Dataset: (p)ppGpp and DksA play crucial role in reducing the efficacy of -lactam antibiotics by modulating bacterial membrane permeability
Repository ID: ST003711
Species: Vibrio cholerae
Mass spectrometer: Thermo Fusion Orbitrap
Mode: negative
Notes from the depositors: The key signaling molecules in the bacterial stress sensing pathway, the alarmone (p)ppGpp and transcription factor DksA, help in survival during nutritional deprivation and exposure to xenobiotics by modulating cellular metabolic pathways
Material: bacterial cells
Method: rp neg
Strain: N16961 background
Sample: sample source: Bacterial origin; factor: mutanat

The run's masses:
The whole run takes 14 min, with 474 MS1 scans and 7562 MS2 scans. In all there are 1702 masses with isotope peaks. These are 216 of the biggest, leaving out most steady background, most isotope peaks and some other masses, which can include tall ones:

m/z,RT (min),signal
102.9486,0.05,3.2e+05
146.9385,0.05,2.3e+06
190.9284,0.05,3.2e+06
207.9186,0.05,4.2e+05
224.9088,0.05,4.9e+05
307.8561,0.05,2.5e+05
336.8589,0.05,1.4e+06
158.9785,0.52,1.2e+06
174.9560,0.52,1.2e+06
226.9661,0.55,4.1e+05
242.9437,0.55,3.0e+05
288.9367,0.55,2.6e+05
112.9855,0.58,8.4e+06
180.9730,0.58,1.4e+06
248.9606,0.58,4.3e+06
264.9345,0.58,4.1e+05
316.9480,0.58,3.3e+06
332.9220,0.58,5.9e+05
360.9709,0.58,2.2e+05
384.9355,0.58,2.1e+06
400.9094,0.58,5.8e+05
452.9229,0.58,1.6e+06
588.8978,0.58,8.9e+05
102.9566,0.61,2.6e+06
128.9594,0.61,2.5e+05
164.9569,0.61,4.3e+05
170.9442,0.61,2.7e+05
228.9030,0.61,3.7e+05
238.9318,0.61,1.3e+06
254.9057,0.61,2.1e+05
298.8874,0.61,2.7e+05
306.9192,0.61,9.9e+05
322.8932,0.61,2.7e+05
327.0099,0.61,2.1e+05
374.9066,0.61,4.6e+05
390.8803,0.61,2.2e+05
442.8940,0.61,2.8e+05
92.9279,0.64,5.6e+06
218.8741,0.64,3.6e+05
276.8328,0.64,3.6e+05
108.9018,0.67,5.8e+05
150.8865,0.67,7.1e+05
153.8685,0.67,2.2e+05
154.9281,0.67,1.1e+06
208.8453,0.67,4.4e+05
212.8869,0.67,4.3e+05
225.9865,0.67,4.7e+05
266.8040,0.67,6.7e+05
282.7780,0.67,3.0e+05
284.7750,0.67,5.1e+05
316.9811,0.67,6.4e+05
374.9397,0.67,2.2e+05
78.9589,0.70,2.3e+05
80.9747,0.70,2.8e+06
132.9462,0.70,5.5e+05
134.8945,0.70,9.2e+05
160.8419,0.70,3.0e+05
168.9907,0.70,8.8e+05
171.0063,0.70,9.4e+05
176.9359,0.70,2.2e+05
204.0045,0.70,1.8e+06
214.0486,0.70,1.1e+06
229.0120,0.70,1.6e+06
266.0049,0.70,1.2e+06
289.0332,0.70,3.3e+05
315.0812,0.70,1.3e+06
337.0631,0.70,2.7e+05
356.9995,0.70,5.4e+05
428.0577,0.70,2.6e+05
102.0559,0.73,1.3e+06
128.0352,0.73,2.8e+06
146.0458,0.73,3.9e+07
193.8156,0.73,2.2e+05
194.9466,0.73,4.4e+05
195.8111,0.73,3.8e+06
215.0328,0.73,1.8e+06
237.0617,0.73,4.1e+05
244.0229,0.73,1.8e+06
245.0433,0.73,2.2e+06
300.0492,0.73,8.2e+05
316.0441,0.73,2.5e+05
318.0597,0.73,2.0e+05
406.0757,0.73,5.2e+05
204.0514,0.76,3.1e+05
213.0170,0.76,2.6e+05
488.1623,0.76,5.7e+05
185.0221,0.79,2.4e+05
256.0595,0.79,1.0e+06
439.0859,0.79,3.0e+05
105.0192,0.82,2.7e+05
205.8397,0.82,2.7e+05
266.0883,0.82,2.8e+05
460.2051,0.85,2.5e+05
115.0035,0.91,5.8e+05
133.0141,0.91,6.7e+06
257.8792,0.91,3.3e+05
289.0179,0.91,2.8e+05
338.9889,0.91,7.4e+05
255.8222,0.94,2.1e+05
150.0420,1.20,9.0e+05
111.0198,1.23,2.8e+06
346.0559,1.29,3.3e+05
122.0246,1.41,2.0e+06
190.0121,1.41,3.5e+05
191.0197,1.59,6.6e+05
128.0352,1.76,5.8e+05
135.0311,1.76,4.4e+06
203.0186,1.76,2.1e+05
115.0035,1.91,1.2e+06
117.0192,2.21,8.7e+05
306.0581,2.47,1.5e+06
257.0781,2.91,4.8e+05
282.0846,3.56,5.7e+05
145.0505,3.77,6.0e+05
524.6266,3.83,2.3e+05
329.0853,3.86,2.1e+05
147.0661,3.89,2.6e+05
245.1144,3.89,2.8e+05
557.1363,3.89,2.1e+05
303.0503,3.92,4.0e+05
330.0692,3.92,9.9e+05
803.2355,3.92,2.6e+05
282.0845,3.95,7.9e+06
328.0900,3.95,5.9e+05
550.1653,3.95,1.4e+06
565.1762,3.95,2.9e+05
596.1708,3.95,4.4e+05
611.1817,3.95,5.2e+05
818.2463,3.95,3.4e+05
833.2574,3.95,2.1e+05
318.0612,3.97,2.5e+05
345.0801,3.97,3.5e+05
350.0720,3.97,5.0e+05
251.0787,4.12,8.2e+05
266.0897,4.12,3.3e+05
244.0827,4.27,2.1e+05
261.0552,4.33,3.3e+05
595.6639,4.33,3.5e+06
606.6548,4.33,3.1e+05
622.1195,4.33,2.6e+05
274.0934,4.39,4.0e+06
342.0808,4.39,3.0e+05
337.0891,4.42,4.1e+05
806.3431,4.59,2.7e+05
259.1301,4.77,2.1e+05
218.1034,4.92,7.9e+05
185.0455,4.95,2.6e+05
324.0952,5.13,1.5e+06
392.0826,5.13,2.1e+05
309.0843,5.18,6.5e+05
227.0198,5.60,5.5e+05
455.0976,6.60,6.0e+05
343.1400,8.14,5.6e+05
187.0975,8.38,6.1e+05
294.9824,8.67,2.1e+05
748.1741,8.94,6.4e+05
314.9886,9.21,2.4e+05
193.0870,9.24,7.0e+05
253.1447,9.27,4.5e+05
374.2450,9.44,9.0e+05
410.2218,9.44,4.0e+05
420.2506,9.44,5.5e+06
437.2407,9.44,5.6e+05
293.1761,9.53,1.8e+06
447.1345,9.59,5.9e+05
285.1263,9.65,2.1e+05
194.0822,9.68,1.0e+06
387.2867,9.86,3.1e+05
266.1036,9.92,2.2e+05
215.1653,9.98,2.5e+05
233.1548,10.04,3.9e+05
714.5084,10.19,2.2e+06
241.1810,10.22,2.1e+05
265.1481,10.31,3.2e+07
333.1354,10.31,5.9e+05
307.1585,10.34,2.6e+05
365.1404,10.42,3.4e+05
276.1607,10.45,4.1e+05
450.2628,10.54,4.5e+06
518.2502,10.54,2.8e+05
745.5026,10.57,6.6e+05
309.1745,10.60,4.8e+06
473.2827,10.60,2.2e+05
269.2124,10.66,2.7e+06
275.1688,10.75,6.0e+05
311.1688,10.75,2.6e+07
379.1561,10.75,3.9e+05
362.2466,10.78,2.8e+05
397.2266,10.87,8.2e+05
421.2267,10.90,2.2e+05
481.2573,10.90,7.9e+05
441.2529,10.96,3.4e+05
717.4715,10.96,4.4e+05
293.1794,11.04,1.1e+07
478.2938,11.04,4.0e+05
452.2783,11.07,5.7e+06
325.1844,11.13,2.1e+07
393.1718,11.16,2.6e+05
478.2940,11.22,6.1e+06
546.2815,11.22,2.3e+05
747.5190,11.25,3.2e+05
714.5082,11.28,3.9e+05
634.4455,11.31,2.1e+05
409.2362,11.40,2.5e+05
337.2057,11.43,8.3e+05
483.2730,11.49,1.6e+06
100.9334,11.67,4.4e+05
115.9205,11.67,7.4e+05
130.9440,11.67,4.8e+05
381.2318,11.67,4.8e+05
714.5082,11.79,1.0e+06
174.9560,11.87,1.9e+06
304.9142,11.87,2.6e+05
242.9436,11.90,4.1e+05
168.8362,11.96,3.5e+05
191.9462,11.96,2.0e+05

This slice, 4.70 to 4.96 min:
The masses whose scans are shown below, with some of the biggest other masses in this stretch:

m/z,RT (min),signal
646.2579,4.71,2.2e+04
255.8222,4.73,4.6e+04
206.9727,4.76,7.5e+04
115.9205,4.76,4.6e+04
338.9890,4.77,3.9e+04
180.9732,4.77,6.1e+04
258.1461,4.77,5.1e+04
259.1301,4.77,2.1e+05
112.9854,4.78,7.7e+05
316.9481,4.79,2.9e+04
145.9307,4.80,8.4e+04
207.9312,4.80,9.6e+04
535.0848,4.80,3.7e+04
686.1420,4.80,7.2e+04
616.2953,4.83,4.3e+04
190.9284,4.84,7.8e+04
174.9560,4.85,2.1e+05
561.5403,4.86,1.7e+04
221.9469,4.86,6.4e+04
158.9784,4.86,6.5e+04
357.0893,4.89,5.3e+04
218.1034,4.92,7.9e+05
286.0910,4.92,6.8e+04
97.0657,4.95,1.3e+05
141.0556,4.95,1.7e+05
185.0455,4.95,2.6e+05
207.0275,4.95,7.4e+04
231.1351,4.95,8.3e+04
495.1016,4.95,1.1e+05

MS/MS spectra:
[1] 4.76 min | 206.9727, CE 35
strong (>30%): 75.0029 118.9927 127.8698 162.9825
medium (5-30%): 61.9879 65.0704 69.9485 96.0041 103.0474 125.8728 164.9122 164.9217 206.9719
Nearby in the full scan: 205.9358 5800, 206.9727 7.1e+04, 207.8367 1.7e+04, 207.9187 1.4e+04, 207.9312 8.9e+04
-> Reads as inorganic or metal-containing ion. Estimated probability 0.80.

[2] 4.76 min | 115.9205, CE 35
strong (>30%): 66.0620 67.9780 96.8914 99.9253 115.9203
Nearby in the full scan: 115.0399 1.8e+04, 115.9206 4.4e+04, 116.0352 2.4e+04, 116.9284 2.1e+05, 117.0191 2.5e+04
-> Reads as inorganic or metal-containing ion. Estimated probability 0.65.

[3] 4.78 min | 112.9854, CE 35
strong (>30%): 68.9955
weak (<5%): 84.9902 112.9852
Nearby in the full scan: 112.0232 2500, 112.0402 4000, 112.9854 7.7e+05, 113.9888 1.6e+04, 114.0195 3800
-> [M-H]- of C2HF3O2; best candidate, uncertain: Trifluoroacetic acid, O=C(O)C(F)(F)F. Estimated probability 0.51.
Possible structures for C2HF3O2 [M-H]- (probability):
- Trifluoroacetic acid, O=C(O)C(F)(F)F (51%)
- none of these (49%)
Peak formulas, by exact mass:
- 112.9852: C2F3O2- precursor
- 84.9902: CF3O- (loss of CO)
- 68.9955: CF3- (loss of CO2)

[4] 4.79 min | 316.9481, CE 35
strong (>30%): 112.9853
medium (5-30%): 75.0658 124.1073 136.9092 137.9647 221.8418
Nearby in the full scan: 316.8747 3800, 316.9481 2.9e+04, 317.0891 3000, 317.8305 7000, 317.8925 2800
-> Reads as inorganic or metal-containing ion. Estimated probability 0.80.

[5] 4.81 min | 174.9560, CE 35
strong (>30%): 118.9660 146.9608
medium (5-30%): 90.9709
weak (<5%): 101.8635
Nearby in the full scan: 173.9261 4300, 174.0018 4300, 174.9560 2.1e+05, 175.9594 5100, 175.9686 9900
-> Reads as calcium adduct ion (CaC3H3O6-). Estimated probability 0.89.

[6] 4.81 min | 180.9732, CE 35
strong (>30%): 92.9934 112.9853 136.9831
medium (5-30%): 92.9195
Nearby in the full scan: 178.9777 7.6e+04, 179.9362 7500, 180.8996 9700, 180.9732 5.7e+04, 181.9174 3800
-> Reads as inorganic or metal-containing ion. Estimated probability 0.80.

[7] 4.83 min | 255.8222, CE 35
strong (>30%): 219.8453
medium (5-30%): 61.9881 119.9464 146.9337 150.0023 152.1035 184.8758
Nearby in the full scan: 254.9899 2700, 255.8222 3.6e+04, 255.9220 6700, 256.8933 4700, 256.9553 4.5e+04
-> Reads as inorganic or metal-containing ion. This scan alone may not settle the call. Estimated probability 0.78.

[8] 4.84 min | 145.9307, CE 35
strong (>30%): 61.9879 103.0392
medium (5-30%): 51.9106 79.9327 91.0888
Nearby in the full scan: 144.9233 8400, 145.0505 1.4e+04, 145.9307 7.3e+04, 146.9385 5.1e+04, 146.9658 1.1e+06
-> Reads as inorganic or metal-containing ion. Estimated probability 0.65.

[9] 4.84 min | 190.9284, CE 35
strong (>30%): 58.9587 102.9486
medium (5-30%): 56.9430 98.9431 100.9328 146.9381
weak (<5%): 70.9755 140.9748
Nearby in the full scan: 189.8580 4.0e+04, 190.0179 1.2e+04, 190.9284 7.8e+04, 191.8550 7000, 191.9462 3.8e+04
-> Reads as inorganic or metal-containing ion. Estimated probability 0.80.

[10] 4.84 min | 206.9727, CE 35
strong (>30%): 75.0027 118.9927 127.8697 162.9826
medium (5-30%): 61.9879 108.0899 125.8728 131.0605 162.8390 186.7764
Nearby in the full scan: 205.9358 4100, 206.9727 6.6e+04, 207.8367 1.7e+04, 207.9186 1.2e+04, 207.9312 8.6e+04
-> Reads as inorganic or metal-containing ion. Estimated probability 0.80.

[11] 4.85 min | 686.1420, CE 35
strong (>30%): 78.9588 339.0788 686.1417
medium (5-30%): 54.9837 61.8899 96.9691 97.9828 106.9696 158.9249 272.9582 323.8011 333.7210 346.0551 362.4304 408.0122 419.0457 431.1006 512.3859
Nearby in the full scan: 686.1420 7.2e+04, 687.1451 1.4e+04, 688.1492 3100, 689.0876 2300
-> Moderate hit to 3'-Dephosphocoenzyme A, O=P(O)(OCC1OC(n2cnc3c(N)ncnc32)C(O)C1O)OP(=O)(O)OCC(C)(C)C(O)C(=O)NCCC(=O)NCCS; C21H35N7O13P2S as [M-H]-. The formula is firmer than the structure.
Peak formulas, by exact mass:
- 686.1417: C21H34N7O13P2S- precursor
- 96.9691: H2O4P-
- 78.9588: O3P-

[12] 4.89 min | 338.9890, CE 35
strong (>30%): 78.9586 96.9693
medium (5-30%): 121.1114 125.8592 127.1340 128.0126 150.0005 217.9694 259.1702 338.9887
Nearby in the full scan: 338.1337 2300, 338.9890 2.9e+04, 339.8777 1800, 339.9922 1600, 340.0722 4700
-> Likely formula C6H14O12P2 ([M-H]-, ion C6H13O12P2-). Estimated probability 0.88. Class: Organooxygen compounds.
Possible structures for C6H14O12P2 [M-H]- (probability):
- Fosfructose, O=P(O)(O)OCC1OC(O)(COP(=O)(O)O)C(O)C1O (28%)
- 1,6-di-O-phosphono-fructose, O=C(COP(=O)(O)O)C(O)C(O)C(O)COP(=O)(O)O (16%)
- Fructose 2,6-bisphosphate, O=P(O)(O)OCC1OC(CO)(OP(=O)(O)O)C(O)C1O (10%)
- Glucose-1,6-diphosphate, O=P(O)(O)OCC1OC(OP(=O)(O)O)C(O)C(O)C1O (10%)
- O=CC(O)(COP(=O)(O)O)C(O)C(O)COP(=O)(O)O (6%)
- none of these (30%)
Peak formulas, by exact mass:
- 338.9887: C6H13O12P2- precursor
- 96.9693: H2O4P-
- 78.9586: O3P-

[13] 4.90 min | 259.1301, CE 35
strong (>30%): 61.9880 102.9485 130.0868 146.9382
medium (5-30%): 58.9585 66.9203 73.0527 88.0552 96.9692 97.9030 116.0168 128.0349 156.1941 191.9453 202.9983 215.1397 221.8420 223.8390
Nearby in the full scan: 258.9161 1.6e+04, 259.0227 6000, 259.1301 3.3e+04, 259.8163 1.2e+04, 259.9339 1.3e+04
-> Composition C11H19N2O5-; not identified further. Much of the strong signal is not assigned to this ion. The spectrum may be mixed.

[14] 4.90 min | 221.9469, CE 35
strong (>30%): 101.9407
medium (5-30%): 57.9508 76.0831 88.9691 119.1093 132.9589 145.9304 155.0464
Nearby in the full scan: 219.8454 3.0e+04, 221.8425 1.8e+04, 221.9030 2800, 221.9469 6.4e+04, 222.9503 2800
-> Reads as inorganic or metal-containing ion. Estimated probability 0.80.

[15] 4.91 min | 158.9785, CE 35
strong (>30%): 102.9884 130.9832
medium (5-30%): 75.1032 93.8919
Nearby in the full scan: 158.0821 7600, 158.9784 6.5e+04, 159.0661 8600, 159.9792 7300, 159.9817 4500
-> Reads as magnesium adduct ion (MgC3H3O6-). This scan alone may not settle the call. Estimated probability 0.84.

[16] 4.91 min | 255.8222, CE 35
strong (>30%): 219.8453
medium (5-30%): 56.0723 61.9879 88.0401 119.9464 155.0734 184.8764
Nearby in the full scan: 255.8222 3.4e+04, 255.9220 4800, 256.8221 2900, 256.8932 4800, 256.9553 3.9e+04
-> Reads as inorganic or metal-containing ion. This scan alone may not settle the call. Estimated probability 0.78.

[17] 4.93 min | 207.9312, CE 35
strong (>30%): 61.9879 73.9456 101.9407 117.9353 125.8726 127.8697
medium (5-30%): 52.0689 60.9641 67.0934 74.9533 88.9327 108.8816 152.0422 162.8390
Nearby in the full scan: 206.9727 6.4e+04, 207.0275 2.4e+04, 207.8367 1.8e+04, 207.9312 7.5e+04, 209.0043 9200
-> Reads as inorganic or metal-containing ion. Estimated probability 0.80.

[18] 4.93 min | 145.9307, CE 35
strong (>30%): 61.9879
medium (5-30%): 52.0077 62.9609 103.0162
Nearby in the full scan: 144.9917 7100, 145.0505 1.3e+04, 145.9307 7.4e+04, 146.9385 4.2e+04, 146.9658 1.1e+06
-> Reads as inorganic or metal-containing ion. This scan alone may not settle the call. Estimated probability 0.78.

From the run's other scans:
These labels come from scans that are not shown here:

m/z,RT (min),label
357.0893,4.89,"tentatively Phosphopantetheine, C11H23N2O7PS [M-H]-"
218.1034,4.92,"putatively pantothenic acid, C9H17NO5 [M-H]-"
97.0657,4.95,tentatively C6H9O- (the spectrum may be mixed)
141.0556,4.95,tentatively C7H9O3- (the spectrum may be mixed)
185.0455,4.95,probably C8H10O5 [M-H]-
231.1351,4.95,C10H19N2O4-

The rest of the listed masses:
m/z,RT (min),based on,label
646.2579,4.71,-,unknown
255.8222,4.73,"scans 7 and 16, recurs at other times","probably an inorganic or metal-containing ion (perhaps background, or a peak's tail)"
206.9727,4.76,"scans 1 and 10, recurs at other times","probably an inorganic or metal-containing ion (perhaps background, or a peak's tail)"
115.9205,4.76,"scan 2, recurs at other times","probably an inorganic or metal-containing ion (perhaps background, or a peak's tail)"
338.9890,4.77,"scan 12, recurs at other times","probably C6H14O12P2 [M-H]- (perhaps background, or a peak's tail)"
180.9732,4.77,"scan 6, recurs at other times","probably an inorganic or metal-containing ion (perhaps background, or a peak's tail)"
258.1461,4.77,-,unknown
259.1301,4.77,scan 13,probably C11H19N2O5- (the spectrum may be mixed)
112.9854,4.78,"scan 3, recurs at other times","tentatively Trifluoroacetic acid, C2HF3O2 [M-H]-, usually a lab contaminant (perhaps background, or a peak's tail)"
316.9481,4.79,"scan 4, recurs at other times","probably an inorganic or metal-containing ion (perhaps background, or a peak's tail)"
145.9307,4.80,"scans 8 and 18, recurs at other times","probably an inorganic or metal-containing ion (perhaps background, or a peak's tail)"
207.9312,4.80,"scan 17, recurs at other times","probably an inorganic or metal-containing ion (perhaps background, or a peak's tail)"
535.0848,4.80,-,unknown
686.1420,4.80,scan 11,"tentatively 3'-Dephosphocoenzyme A or an isomer, C21H35N7O13P2S [M-H]-"
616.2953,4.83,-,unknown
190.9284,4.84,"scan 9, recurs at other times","probably an inorganic or metal-containing ion (perhaps background, or a peak's tail)"
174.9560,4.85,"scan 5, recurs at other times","probably a calcium adduct ion (perhaps background, or a peak's tail)"
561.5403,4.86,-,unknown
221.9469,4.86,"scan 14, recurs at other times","probably an inorganic or metal-containing ion (perhaps background, or a peak's tail)"
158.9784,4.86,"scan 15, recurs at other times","probably a magnesium adduct ion (perhaps background, or a peak's tail)"
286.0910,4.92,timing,probably [M-H+HCOONa]- of the molecule that gives 218.1034 (putatively pantothenic acid)
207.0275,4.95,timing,probably [M+Na-2H]- of the molecule that gives 185.0455 (C8H10O5)
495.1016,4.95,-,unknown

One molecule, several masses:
- At 4.92 min, 2 masses probably come from one molecule, putatively pantothenic acid (C9H17NO5): 218.1034 [M-H]- and 286.0910 [M-H+HCOONa]-.
- At 4.95 min, 2 masses probably come from one molecule, C8H10O5: 185.0455 [M-H]- and 207.0275 [M+Na-2H]-.